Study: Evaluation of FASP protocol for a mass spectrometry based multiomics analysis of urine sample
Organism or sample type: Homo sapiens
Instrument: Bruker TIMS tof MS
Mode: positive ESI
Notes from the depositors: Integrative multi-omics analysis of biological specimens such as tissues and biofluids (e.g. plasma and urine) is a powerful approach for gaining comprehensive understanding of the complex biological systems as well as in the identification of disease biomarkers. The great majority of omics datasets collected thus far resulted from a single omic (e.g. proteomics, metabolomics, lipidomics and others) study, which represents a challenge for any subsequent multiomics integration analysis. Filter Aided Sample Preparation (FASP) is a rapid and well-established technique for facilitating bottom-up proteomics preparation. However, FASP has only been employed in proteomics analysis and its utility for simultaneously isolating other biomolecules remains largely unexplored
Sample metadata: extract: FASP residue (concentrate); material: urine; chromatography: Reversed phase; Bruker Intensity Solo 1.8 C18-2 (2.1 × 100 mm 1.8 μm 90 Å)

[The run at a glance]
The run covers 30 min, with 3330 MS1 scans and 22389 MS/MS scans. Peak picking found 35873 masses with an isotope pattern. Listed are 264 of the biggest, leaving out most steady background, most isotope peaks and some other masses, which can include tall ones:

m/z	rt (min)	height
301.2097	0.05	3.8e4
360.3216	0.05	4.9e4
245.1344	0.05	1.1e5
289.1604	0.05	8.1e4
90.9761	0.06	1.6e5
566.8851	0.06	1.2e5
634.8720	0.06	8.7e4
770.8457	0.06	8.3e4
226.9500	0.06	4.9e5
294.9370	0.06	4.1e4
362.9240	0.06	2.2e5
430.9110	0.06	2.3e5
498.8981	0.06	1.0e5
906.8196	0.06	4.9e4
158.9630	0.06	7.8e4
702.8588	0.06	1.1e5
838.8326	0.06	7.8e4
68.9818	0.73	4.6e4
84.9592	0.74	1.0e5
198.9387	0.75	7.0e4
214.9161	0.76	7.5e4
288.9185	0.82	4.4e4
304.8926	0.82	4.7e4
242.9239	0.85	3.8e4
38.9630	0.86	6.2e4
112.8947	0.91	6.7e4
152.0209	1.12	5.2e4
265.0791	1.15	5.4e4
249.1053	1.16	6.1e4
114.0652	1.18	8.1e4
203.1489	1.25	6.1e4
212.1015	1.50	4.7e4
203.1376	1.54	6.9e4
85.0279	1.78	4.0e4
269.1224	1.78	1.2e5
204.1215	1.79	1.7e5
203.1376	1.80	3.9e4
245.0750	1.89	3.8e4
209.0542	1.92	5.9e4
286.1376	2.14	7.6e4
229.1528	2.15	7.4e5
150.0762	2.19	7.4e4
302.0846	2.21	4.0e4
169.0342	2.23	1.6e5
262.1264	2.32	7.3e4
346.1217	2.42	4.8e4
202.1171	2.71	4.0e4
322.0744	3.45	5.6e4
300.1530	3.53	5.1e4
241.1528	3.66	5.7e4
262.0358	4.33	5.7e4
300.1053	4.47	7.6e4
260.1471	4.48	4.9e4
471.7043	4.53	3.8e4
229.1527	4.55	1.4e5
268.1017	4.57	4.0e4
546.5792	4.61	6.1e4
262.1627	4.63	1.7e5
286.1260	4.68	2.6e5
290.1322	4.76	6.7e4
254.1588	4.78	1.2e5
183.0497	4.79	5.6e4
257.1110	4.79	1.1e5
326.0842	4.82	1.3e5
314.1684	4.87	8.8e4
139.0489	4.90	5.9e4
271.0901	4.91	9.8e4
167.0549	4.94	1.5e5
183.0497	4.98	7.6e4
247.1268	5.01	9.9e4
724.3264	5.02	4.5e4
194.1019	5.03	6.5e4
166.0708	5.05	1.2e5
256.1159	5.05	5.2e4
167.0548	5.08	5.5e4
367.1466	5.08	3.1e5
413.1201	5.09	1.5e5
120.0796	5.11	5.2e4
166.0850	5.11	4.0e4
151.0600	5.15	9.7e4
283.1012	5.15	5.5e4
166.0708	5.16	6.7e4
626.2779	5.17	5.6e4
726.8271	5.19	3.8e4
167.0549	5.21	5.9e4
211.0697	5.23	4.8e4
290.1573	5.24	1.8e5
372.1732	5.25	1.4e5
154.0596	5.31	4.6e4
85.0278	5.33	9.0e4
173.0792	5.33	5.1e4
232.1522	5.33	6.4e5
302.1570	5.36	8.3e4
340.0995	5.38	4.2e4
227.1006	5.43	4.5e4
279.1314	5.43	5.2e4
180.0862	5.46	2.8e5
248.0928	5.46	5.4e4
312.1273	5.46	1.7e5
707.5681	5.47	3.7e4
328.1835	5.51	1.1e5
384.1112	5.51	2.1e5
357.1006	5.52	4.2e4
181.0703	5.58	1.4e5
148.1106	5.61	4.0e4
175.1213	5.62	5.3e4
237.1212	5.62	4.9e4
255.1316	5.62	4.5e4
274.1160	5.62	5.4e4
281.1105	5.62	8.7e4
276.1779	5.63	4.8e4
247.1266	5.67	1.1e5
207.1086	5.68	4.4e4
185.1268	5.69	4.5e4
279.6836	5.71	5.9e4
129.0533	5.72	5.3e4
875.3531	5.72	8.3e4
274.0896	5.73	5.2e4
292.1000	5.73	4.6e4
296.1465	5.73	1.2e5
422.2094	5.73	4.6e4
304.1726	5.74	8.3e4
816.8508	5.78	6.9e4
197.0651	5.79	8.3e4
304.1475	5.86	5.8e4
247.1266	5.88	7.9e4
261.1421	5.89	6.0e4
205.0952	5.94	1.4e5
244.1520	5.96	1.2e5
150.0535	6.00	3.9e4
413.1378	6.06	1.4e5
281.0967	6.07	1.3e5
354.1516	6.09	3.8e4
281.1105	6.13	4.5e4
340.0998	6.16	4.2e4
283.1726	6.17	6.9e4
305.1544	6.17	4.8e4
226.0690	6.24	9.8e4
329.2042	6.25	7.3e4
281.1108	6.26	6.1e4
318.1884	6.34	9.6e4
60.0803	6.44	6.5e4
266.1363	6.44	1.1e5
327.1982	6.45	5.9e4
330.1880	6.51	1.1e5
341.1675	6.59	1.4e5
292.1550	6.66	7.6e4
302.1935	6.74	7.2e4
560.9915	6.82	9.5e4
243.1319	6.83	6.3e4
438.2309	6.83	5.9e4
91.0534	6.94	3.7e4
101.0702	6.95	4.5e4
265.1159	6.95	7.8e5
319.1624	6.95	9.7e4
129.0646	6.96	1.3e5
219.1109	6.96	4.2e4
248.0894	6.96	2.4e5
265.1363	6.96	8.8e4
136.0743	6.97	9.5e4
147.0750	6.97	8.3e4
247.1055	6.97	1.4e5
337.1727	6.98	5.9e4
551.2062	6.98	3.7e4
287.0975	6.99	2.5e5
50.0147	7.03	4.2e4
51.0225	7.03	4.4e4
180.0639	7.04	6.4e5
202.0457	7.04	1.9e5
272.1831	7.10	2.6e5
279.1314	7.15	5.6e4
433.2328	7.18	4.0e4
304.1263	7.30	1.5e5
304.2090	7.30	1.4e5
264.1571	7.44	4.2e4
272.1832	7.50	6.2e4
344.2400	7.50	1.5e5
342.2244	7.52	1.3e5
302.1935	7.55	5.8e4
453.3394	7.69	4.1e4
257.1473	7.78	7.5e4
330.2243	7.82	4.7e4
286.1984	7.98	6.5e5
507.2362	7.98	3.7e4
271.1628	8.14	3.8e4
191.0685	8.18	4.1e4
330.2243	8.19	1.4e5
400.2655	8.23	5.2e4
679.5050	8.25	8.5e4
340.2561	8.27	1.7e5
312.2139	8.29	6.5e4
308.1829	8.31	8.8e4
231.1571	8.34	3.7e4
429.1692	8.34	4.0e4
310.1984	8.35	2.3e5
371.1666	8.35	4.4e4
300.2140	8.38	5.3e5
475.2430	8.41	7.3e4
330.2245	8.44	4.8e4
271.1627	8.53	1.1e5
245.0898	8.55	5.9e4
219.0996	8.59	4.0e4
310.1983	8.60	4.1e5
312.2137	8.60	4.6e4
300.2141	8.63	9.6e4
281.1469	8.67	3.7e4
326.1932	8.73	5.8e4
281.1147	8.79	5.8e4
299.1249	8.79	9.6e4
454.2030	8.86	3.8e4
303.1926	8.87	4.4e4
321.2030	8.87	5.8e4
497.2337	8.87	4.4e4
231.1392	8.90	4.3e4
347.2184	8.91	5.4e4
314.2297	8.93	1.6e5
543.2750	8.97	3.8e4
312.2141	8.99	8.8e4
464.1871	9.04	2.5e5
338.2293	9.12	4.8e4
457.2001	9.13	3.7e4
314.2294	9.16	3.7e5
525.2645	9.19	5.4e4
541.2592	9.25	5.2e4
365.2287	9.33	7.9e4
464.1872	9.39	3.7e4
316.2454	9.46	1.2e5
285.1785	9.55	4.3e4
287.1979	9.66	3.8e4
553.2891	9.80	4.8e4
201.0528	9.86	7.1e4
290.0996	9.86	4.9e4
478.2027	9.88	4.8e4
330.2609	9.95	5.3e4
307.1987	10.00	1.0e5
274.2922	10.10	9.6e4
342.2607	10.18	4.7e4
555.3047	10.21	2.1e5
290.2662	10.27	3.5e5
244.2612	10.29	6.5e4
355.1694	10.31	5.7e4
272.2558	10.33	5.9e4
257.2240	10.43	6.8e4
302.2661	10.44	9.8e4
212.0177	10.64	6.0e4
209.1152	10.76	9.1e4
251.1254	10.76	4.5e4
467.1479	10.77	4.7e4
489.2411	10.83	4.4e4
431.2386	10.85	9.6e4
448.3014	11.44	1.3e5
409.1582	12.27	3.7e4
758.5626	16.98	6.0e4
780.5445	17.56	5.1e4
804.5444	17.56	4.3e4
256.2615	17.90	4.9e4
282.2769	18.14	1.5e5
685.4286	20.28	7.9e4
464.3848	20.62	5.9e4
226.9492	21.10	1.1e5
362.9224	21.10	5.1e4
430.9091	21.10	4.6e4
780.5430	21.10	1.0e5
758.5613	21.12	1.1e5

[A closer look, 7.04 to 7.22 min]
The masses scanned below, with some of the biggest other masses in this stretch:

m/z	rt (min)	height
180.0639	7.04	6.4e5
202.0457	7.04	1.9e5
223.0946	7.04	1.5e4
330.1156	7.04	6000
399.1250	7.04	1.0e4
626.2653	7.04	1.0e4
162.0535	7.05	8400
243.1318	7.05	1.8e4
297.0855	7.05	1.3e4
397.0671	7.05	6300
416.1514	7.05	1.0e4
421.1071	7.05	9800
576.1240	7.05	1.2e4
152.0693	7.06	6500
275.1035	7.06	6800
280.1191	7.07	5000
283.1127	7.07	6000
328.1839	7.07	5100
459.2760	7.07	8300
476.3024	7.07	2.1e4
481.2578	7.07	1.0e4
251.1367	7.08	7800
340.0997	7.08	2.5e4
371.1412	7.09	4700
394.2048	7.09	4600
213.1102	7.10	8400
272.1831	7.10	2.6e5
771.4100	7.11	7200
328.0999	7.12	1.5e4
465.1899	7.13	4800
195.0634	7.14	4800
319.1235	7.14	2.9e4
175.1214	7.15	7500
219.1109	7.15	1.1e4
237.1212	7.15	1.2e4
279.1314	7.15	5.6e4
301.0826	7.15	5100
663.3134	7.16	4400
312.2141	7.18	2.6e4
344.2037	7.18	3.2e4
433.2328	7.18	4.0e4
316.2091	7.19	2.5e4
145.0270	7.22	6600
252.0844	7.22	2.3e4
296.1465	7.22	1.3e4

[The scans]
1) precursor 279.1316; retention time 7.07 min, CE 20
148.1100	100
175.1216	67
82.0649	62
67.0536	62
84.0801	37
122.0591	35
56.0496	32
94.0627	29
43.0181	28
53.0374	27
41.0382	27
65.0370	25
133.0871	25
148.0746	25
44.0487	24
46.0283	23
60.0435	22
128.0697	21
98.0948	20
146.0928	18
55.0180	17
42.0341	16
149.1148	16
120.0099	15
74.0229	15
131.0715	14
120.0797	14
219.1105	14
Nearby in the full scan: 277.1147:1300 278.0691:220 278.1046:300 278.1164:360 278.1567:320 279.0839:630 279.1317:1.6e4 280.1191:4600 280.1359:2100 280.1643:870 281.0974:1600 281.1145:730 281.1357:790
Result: Mass differences fit C2H4O2 to 219.1105. Low-mass fragments fit 128.0697 C6H10NO2+, 122.0591 C7H8NO+, 120.0797 C8H10N+, 84.0801 C5H10N+, 82.0649 C5H8N+, 74.0229 C2H4NO2+, 67.0536 C5H7+, 60.0435 C2H6NO+, 55.0180 C3H3O+, 44.0487 C2H6N+, 42.0341 C2H4N+, 41.0382 C3H5+. Commonly read as 84.0801 (lysine or pipecolate immonium), though other structures fit.

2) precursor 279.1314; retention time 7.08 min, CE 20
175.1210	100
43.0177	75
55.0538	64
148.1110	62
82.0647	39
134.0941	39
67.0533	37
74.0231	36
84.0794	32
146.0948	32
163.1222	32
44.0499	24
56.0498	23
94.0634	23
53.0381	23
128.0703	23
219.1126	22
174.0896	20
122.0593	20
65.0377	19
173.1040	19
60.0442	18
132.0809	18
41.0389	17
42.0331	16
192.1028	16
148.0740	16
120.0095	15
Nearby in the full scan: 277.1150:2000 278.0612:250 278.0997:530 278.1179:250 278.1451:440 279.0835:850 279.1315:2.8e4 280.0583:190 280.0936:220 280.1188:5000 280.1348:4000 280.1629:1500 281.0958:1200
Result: Low-mass fragments fit 174.0896 C11H12NO+, 163.1222 C10H15N2+, 148.1110 C10H14N+, 146.0948 C10H12N+, 122.0593 C7H8NO+, 82.0647 C5H8N+, 74.0231 C2H4NO2+, 67.0533 C5H7+, 65.0377 C5H5+, 60.0442 C2H6NO+, 55.0538 C4H7+, 53.0381 C4H5+, 43.0177 C2H3O+, 42.0331 C2H4N+.

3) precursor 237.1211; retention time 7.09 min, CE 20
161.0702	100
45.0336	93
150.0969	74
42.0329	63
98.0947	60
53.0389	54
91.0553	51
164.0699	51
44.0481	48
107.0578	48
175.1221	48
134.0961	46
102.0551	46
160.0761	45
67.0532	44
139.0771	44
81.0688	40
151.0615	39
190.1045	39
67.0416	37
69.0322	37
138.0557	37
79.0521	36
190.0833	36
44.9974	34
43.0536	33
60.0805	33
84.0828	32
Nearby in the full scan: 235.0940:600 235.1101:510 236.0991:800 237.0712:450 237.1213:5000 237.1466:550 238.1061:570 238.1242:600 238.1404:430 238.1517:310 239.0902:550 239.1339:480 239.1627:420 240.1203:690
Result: Ion formula probably C12H17N2O3+. (p = 0.85).
Fragment ions:
42.0329 C2H4N+
43.0536 C3H7+
44.9974 CHO2+
45.0336 C2H5O+
53.0389 C4H5+
60.0805 C3H10N+
67.0532 C5H7+
69.0322 C4H5O+
81.0688 C6H9+
102.0551 C4H8NO2+
134.0961 C9H12N+
151.0615 C8H9NO2+•
161.0702 C9H9N2O+ (loss of C3H8O2)
164.0699 C9H10NO2+ (loss of C3H7NO)
175.1221 C11H15N2+ (loss of CH2O3)

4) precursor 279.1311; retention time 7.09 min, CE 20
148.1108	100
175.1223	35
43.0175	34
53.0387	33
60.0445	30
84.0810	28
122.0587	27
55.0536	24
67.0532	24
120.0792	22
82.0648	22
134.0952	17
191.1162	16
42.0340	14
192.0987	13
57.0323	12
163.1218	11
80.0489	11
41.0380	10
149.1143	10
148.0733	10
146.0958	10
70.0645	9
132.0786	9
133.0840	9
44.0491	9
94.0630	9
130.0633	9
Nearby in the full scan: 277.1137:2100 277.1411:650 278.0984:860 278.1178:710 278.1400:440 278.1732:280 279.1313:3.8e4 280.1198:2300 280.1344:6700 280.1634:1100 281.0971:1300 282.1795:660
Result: Low-mass fragments fit 163.1218 C10H15N2+, 148.1108 C10H14N+, 134.0952 C9H12N+, 122.0587 C7H8NO+, 82.0648 C5H8N+, 80.0489 C5H6N+, 70.0645 C4H8N+, 67.0532 C5H7+, 55.0536 C4H7+, 53.0387 C4H5+, 44.0491 C2H6N+, 43.0175 C2H3O+, 42.0340 C2H4N+, 41.0380 C3H5+.

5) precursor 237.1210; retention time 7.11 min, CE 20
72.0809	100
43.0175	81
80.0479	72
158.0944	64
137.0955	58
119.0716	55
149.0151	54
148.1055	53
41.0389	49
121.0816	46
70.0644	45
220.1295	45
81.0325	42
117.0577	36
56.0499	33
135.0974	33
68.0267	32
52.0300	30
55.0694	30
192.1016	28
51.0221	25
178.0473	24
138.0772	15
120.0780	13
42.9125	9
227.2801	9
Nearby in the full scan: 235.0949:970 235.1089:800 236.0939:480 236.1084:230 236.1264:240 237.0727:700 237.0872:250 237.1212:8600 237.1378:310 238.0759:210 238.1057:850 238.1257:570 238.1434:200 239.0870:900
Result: Ion formula probably C12H17N2O3+. A better scan would help confirm this. (p = 0.83).
Fragment ions:
41.0389 C3H5+
43.0175 C2H3O+
51.0221 C4H3+
56.0499 C3H6N+
70.0644 C4H8N+
72.0809 C4H10N+
80.0479 C5H6N+
81.0325 C5H5O+
119.0716 C8H9N+•
137.0955 C9H13O+
138.0772 C7H10N2O+•
158.0944 C11H12N+ (loss of CH5NO3)
Possible structures for C12H16N2O3 [M+H]+ (probability):
Hexobarbital, CN1C(=O)NC(=O)C(C)(C2=CCCCC2)C1=O 0.22
1-[2-(4-nitrophenoxy)ethyl]pyrrolidine, O=[N+]([O-])c1ccc(OCCN2CCCC2)cc1 0.03
something else 0.75

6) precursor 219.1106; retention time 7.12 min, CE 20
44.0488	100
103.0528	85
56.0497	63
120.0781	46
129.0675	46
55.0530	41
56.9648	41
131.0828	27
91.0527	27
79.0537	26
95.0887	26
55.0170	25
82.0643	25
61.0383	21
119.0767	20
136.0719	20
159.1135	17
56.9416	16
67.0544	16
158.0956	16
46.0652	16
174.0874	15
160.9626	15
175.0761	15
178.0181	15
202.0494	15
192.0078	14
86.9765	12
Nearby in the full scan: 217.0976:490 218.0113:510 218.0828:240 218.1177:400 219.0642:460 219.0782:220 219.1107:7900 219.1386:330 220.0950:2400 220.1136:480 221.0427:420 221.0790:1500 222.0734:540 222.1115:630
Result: Ion formula probably C12H15N2O2+. (p = 0.69).
Fragment ions:
44.0488 C2H6N+
46.0652 C2H8N+
55.0170 C3H3O+
55.0530 C4H7+
56.0497 C3H6N+
67.0544 C5H7+
79.0537 C6H7+
82.0643 C5H8N+
91.0527 C7H7+
103.0528 C8H7+
158.0956 C11H12N+ (loss of CH3NO2)

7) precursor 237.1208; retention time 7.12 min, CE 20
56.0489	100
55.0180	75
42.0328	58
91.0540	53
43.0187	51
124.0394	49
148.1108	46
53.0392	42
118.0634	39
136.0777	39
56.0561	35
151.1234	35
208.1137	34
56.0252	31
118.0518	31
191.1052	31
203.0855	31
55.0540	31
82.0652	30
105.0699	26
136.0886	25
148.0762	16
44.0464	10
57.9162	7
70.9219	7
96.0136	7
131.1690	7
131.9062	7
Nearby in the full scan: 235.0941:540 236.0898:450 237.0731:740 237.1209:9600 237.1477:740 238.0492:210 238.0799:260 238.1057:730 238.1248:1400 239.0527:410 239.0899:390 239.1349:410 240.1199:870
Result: Ion formula probably C12H17N2O3+. (p = 0.54).
Fragment ions:
42.0328 C2H4N+
55.0180 C3H3O+
55.0540 C4H7+
56.0489 C3H6N+
82.0652 C5H8N+
91.0540 C7H7+
105.0699 C8H9+
118.0518 C7H6N2+•
118.0634 C8H8N+
148.1108 C10H14N+ (loss of C2H3NO3)

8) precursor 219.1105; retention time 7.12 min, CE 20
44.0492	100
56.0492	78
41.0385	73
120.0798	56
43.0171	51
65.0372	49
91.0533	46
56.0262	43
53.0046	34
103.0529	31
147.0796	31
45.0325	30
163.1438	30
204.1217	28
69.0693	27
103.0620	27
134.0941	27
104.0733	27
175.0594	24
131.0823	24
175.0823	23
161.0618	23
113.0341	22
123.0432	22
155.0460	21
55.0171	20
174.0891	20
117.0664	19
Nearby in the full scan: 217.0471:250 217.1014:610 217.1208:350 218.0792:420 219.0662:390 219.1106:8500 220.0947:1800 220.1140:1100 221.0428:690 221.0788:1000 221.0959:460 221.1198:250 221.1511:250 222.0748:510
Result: Ion formula probably C12H15N2O2+. (p = 0.85).
Fragment ions:
41.0385 C3H5+
43.0171 C2H3O+
44.0492 C2H6N+
45.0325 C2H5O+
55.0171 C3H3O+
56.0492 C3H6N+
65.0372 C5H5+
69.0693 C5H9+
91.0533 C7H7+
103.0529 C8H7+
113.0341 C4H5N2O2+
120.0798 C8H10N+ (loss of C4H5NO2)
123.0432 C7H7O2+ (loss of C5H8N2)
147.0796 C10H11O+ (loss of C2H4N2O)
174.0891 C11H12NO+ (loss of CH3NO)
Possible structures for C12H14N2O2 [M+H]+ (probability):
5-ethyl-4-hydroxy-1-methyl-5-phenylimidazol-2-one, CCC1(c2ccccc2)C(=O)NC(=O)N1C 0.06
Primidone, CCC1(c2ccccc2)C(O)=NCN=C1O 0.04
something else 0.90

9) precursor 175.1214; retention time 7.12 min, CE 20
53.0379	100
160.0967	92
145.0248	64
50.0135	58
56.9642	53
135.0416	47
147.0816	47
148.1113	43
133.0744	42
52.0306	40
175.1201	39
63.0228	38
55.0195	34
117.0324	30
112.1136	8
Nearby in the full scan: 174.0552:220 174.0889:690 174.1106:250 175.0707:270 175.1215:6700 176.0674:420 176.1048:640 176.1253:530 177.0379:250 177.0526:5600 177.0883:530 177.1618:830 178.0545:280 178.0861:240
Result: Elutes with scan 3, which has this ion among its fragments, so it may be a piece formed before the scan. Without that clue: Mass differences fit HCN to 148.1113, C3H6 to 133.0744. Low-mass fragments fit 148.1113 C10H14N+, 63.0228 C5H3+, 53.0379 C4H5+.

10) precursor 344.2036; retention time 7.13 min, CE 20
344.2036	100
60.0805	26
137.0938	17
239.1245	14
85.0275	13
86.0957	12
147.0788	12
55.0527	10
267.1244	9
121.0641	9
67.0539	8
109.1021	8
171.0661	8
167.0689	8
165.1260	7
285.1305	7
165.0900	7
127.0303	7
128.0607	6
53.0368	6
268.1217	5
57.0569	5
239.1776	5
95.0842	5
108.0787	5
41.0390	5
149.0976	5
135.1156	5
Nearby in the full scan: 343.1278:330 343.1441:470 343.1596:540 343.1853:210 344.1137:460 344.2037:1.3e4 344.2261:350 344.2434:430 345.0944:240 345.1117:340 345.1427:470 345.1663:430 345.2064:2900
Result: Lipid: CAR 10:2;O2 (C17H29NO6, [M+H]+).
Fragment ions:
41.0390 C3H5+
60.0805 C3H10N+
67.0539 C5H7+
85.0275 C4H5O2+
86.0957 C5H12N+
95.0842 C7H11+
121.0641 C8H9O+
128.0607 C10H8+•
135.1156 C10H15+
147.0788 C10H11O+
165.0900 C10H13O2+
165.1260 C11H17O+
167.0689 C9H11O3+
171.0661 C11H9NO+•
285.1305 C14H21O6+ (loss of C3H9N)
344.2036 C17H30NO6+ (precursor)

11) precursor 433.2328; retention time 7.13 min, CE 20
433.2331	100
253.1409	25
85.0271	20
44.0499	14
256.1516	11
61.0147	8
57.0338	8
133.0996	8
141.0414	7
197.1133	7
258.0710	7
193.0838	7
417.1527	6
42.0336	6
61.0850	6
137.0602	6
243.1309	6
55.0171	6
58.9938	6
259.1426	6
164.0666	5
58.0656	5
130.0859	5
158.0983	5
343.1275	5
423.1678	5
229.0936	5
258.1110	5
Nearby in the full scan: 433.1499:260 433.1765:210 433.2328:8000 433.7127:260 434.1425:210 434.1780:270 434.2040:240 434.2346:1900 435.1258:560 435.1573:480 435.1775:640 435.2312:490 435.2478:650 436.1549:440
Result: Low-mass fragments fit 55.0171 C3H3O+, 42.0336 C2H4N+.

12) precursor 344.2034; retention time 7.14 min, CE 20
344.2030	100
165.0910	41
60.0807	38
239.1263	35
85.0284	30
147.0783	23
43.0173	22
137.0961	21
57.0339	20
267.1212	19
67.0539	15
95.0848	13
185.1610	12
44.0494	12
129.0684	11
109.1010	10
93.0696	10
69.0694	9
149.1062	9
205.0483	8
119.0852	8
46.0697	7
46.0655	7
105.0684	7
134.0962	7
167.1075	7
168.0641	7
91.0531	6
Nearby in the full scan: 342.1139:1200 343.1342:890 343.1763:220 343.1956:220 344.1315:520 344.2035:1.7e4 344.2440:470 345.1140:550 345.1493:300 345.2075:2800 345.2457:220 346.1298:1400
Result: Level 3: CAR 10:2;O2 | C17H29NO6 | [M+H]+.
Fragment ions:
43.0173 C2H3O+
44.0494 C2H6N+
46.0655 C2H8N+
57.0339 C3H5O+
60.0807 C3H10N+
67.0539 C5H7+
69.0694 C5H9+
85.0284 C4H5O2+
91.0531 C7H7+
93.0696 C7H9+
95.0848 C7H11+
105.0684 C8H9+
109.1010 C8H13+
119.0852 C9H11+
129.0684 C10H9+
134.0962 C9H12N+
168.0641 C8H10NO3+
239.1263 C13H19O4+
267.1212 C14H19O5+
344.2030 C17H30NO6+ (precursor)

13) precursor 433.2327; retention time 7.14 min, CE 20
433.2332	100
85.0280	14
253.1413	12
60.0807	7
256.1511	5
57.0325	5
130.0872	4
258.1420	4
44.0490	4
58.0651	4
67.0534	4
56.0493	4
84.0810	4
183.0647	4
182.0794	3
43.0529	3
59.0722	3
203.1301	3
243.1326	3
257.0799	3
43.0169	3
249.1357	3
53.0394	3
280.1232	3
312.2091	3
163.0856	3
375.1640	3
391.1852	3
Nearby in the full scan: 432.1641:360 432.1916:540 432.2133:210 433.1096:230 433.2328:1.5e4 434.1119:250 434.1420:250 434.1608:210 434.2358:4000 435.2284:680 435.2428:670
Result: Ranked ion formulas (unconfirmed): C20H37N2O6S+, score 0.14. Low-mass fragments fit 85.0280 C4H5O2+, 67.0534 C5H7+, 60.0807 C3H10N+, 58.0651 C3H8N+, 56.0493 C3H6N+, 44.0490 C2H6N+. Commonly read as 85.0280 (the acylcarnitine marker), though other structures fit.

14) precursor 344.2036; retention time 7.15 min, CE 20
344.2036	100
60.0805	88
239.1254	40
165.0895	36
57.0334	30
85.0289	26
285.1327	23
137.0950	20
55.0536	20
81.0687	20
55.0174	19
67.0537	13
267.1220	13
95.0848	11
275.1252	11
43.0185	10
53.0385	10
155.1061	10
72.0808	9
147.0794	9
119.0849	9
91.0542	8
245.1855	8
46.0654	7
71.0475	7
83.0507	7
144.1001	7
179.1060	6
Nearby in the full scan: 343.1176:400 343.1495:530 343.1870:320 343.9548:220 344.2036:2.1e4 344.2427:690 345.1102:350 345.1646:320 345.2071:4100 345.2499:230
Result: Likely formula C17H29NO6 ([M+H]+, ion C17H30NO6+). (p = 0.91).
Fragment ions:
43.0185 C2H3O+
46.0654 C2H8N+
53.0385 C4H5+
55.0174 C3H3O+
55.0536 C4H7+
57.0334 C3H5O+
60.0805 C3H10N+
67.0537 C5H7+
72.0808 C4H10N+
81.0687 C6H9+
91.0542 C7H7+
95.0848 C7H11+
119.0849 C9H11+
137.0950 C9H13O+
144.1001 C7H14NO2+
147.0794 C10H11O+
155.1061 C9H15O2+
165.0895 C10H13O2+
179.1060 C11H15O2+
239.1254 C13H19O4+
344.2036 C17H30NO6+ (precursor)

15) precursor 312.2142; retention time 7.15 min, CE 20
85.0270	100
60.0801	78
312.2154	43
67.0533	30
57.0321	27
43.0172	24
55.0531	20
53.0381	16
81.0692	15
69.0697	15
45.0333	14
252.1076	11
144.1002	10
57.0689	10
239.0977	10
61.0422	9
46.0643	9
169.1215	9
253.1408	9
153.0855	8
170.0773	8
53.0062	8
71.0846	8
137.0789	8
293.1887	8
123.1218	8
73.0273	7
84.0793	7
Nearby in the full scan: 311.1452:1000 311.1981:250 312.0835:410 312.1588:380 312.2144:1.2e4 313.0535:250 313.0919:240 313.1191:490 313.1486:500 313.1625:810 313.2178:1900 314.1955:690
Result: [M+H]+ of CAR 10:2, C17H29NO4 (rule-based lipid annotation).
Fragment ions:
43.0172 C2H3O+
45.0333 C2H5O+
46.0643 C2H8N+
53.0381 C4H5+
55.0531 C4H7+
57.0321 C3H5O+
57.0689 C4H9+
60.0801 C3H10N+
67.0533 C5H7+
69.0697 C5H9+
71.0846 C5H11+
73.0273 C3H5O2+
81.0692 C6H9+
84.0793 C5H10N+
85.0270 C4H5O2+
137.0789 C5H13O4+
144.1002 C7H14NO2+
169.1215 C10H17O2+
253.1408 C14H21O4+ (loss of C3H9N)
312.2154 C17H30NO4+ (precursor)

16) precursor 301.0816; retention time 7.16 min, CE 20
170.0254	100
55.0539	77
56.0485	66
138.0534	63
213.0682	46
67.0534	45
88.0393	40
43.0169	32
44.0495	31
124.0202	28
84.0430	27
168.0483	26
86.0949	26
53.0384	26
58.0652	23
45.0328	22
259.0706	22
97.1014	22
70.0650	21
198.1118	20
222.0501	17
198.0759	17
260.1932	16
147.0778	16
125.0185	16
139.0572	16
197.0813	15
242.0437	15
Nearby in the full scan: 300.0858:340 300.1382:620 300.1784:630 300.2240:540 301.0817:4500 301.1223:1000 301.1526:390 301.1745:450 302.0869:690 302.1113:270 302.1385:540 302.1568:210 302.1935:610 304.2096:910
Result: Ion formula probably C12H17N2O5S+. A better scan would help confirm this. (p = 0.77).
Fragment ions:
43.0169 C2H3O+
44.0495 C2H6N+
45.0328 C2H5O+
53.0384 C4H5+
55.0539 C4H7+
56.0485 C3H6N+
58.0652 C3H8N+
67.0534 C5H7+
70.0650 C4H8N+
84.0430 C4H6NO+
86.0949 C5H12N+
88.0393 C3H6NO2+
97.1014 C7H13+
124.0202 C6H6NS+
138.0534 C7H8NO2+
170.0254 C7H8NO2S+
198.1118 C10H16NO3+
213.0682 C9H13N2O2S+ (loss of C3H4O3)
222.0501 C11H10O5+•

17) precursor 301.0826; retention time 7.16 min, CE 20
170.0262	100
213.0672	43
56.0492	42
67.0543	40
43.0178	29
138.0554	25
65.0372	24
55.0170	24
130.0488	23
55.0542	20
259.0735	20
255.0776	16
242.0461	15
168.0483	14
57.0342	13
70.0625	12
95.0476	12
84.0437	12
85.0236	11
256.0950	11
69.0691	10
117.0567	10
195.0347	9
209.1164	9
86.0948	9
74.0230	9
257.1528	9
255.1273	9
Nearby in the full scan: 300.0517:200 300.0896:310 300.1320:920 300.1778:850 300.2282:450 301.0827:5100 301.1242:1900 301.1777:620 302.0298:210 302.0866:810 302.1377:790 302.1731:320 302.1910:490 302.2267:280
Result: Ion formula probably C12H17N2O5S+. (p = 0.78).
Fragment ions:
43.0178 C2H3O+
55.0170 C3H3O+
55.0542 C4H7+
56.0492 C3H6N+
65.0372 C5H5+
67.0543 C5H7+
69.0691 C5H9+
74.0230 C2H4NO2+
84.0437 C4H6NO+
86.0948 C5H12N+
95.0476 C6H7O+
130.0488 C5H8NO3+
170.0262 C7H8NO2S+
209.1164 C12H17O3+ (loss of N2O2S)
213.0672 C9H13N2O2S+ (loss of C3H4O3)
242.0461 C10H12NO4S+ (loss of C2H5NO)
255.0776 C11H15N2O3S+ (loss of CH2O2)
259.0735 C10H15N2O4S+ (loss of C2H2O)
Possible structures for C12H16N2O5S [M+H]+ (probability):
C=CCN1C(=O)CC(SCC(NC(C)=O)C(=O)O)C1=O (in silico) 0.08
CC(=O)NC(CSC1CC(=O)N(C2CC2)C1=O)C(=O)O 0.04
something else 0.88

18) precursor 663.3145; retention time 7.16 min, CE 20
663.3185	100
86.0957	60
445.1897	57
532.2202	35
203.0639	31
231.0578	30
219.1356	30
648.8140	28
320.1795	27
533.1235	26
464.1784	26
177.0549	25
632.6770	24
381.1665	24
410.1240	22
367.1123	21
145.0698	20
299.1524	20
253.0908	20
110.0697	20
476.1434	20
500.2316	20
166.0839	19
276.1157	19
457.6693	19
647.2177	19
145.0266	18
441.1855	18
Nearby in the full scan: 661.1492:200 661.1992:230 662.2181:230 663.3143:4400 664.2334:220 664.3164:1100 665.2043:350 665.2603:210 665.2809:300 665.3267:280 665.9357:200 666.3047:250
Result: Low-mass fragments fit 86.0957 C5H12N+. Commonly read as 86.0957 (leucine or isoleucine immonium), though other structures fit.

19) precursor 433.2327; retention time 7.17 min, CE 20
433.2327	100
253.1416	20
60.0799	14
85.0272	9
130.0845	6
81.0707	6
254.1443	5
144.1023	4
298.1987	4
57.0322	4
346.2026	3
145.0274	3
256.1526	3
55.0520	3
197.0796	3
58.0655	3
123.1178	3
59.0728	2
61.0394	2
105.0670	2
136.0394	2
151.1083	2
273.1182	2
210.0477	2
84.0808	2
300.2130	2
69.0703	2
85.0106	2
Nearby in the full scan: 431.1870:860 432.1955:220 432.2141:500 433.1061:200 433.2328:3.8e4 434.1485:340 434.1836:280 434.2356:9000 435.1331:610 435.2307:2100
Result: Low-mass fragments fit 60.0799 C3H10N+.

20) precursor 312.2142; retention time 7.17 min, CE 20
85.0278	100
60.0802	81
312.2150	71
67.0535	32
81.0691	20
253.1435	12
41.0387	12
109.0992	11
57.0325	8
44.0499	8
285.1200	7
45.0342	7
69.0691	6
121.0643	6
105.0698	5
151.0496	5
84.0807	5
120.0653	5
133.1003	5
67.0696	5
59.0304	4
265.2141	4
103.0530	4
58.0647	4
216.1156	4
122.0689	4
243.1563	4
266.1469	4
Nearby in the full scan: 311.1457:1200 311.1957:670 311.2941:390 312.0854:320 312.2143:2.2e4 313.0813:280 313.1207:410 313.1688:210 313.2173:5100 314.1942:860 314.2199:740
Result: The ion is C17H30NO4+. (p = 0.98). Class: Fatty Acyls.
Fragment ions:
41.0387 C3H5+
44.0499 C2H6N+
57.0325 C3H5O+
58.0647 C3H8N+
60.0802 C3H10N+
67.0535 C5H7+
69.0691 C5H9+
81.0691 C6H9+
84.0807 C5H10N+
85.0278 C4H5O2+
103.0530 C8H7+
105.0698 C8H9+
120.0653 C4H10NO3+
121.0643 C8H9O+
133.1003 C10H13+
312.2150 C17H30NO4+ (precursor)

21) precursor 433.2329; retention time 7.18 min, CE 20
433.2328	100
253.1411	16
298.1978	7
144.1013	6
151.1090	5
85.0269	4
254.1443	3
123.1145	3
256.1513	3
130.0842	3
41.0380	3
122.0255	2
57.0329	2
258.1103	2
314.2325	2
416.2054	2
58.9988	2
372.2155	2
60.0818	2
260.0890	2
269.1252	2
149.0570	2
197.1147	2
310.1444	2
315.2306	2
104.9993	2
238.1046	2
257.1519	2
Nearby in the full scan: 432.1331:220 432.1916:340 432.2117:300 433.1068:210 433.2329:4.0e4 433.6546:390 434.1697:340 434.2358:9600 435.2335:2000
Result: Low-mass fragments fit 144.1013 C7H14NO2+, 57.0329 C3H5O+, 41.0380 C3H5+.

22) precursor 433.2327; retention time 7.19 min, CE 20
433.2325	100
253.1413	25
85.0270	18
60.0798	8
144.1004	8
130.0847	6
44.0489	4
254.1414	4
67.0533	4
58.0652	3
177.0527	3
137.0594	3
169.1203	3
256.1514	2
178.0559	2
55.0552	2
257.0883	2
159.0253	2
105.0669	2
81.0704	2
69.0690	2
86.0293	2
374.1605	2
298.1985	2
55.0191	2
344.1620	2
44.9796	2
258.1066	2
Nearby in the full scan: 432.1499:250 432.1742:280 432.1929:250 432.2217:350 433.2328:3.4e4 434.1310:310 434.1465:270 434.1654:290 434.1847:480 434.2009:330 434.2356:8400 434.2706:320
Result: Low-mass fragments fit 144.1004 C7H14NO2+, 69.0690 C5H9+, 67.0533 C5H7+, 60.0798 C3H10N+, 58.0652 C3H8N+, 44.0489 C2H6N+.

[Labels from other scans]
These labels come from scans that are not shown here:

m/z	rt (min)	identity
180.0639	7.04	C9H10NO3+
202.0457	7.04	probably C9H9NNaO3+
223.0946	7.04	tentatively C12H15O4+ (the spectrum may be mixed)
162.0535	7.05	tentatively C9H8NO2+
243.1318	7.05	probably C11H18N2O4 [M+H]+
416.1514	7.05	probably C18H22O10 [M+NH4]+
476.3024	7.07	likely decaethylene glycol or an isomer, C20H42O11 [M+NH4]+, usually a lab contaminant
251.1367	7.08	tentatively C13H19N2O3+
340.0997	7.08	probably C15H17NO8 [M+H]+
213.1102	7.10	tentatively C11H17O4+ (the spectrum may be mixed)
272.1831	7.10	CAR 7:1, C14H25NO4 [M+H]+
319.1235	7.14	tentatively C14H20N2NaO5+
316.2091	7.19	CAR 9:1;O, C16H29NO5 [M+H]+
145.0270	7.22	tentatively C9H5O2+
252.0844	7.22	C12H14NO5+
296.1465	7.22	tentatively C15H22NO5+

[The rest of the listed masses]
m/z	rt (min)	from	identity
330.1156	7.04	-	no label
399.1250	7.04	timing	probably [M+H]+ of the molecule that gives 416.1514 (C18H22O10)
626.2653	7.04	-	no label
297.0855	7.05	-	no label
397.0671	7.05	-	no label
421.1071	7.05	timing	probably [M+Na]+ of the molecule that gives 416.1514 (C18H22O10)
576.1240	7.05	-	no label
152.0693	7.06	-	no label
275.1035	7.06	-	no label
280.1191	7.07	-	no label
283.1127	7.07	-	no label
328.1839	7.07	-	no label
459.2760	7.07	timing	probably [M+H]+ of the molecule that gives 476.3024 (likely decaethylene glycol or an isomer), usually a lab contaminant
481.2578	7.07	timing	probably [M+Na]+ of the molecule that gives 476.3024 (likely decaethylene glycol or an isomer), usually a lab contaminant
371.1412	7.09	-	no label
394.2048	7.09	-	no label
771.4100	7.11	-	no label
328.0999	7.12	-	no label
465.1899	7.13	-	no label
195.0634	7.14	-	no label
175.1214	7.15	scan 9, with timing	probably an in-source fragment of the molecule that gives 237.1212 (tentatively C12H17N2O3+)
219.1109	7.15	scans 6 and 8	tentatively C12H15N2O2+
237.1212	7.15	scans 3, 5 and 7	tentatively C12H17N2O3+
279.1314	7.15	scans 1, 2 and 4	no label
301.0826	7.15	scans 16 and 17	tentatively C12H17N2O5S+
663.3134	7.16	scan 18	no label
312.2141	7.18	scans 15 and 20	CAR 10:2, C17H29NO4 [M+H]+
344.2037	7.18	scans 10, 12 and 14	CAR 10:2;O2, C17H29NO6 [M+H]+
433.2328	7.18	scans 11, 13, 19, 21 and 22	no label

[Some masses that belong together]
- At 7.05 min, 3 masses probably come from one molecule, C18H22O10: 416.1514 [M+NH4]+, 399.1250 [M+H]+ and 421.1071 [M+Na]+.
- At 7.07 min, 3 masses probably come from one molecule, likely decaethylene glycol or an isomer (C20H42O11), usually a lab contaminant: 476.3024 [M+NH4]+, 459.2760 [M+H]+ and 481.2578 [M+Na]+.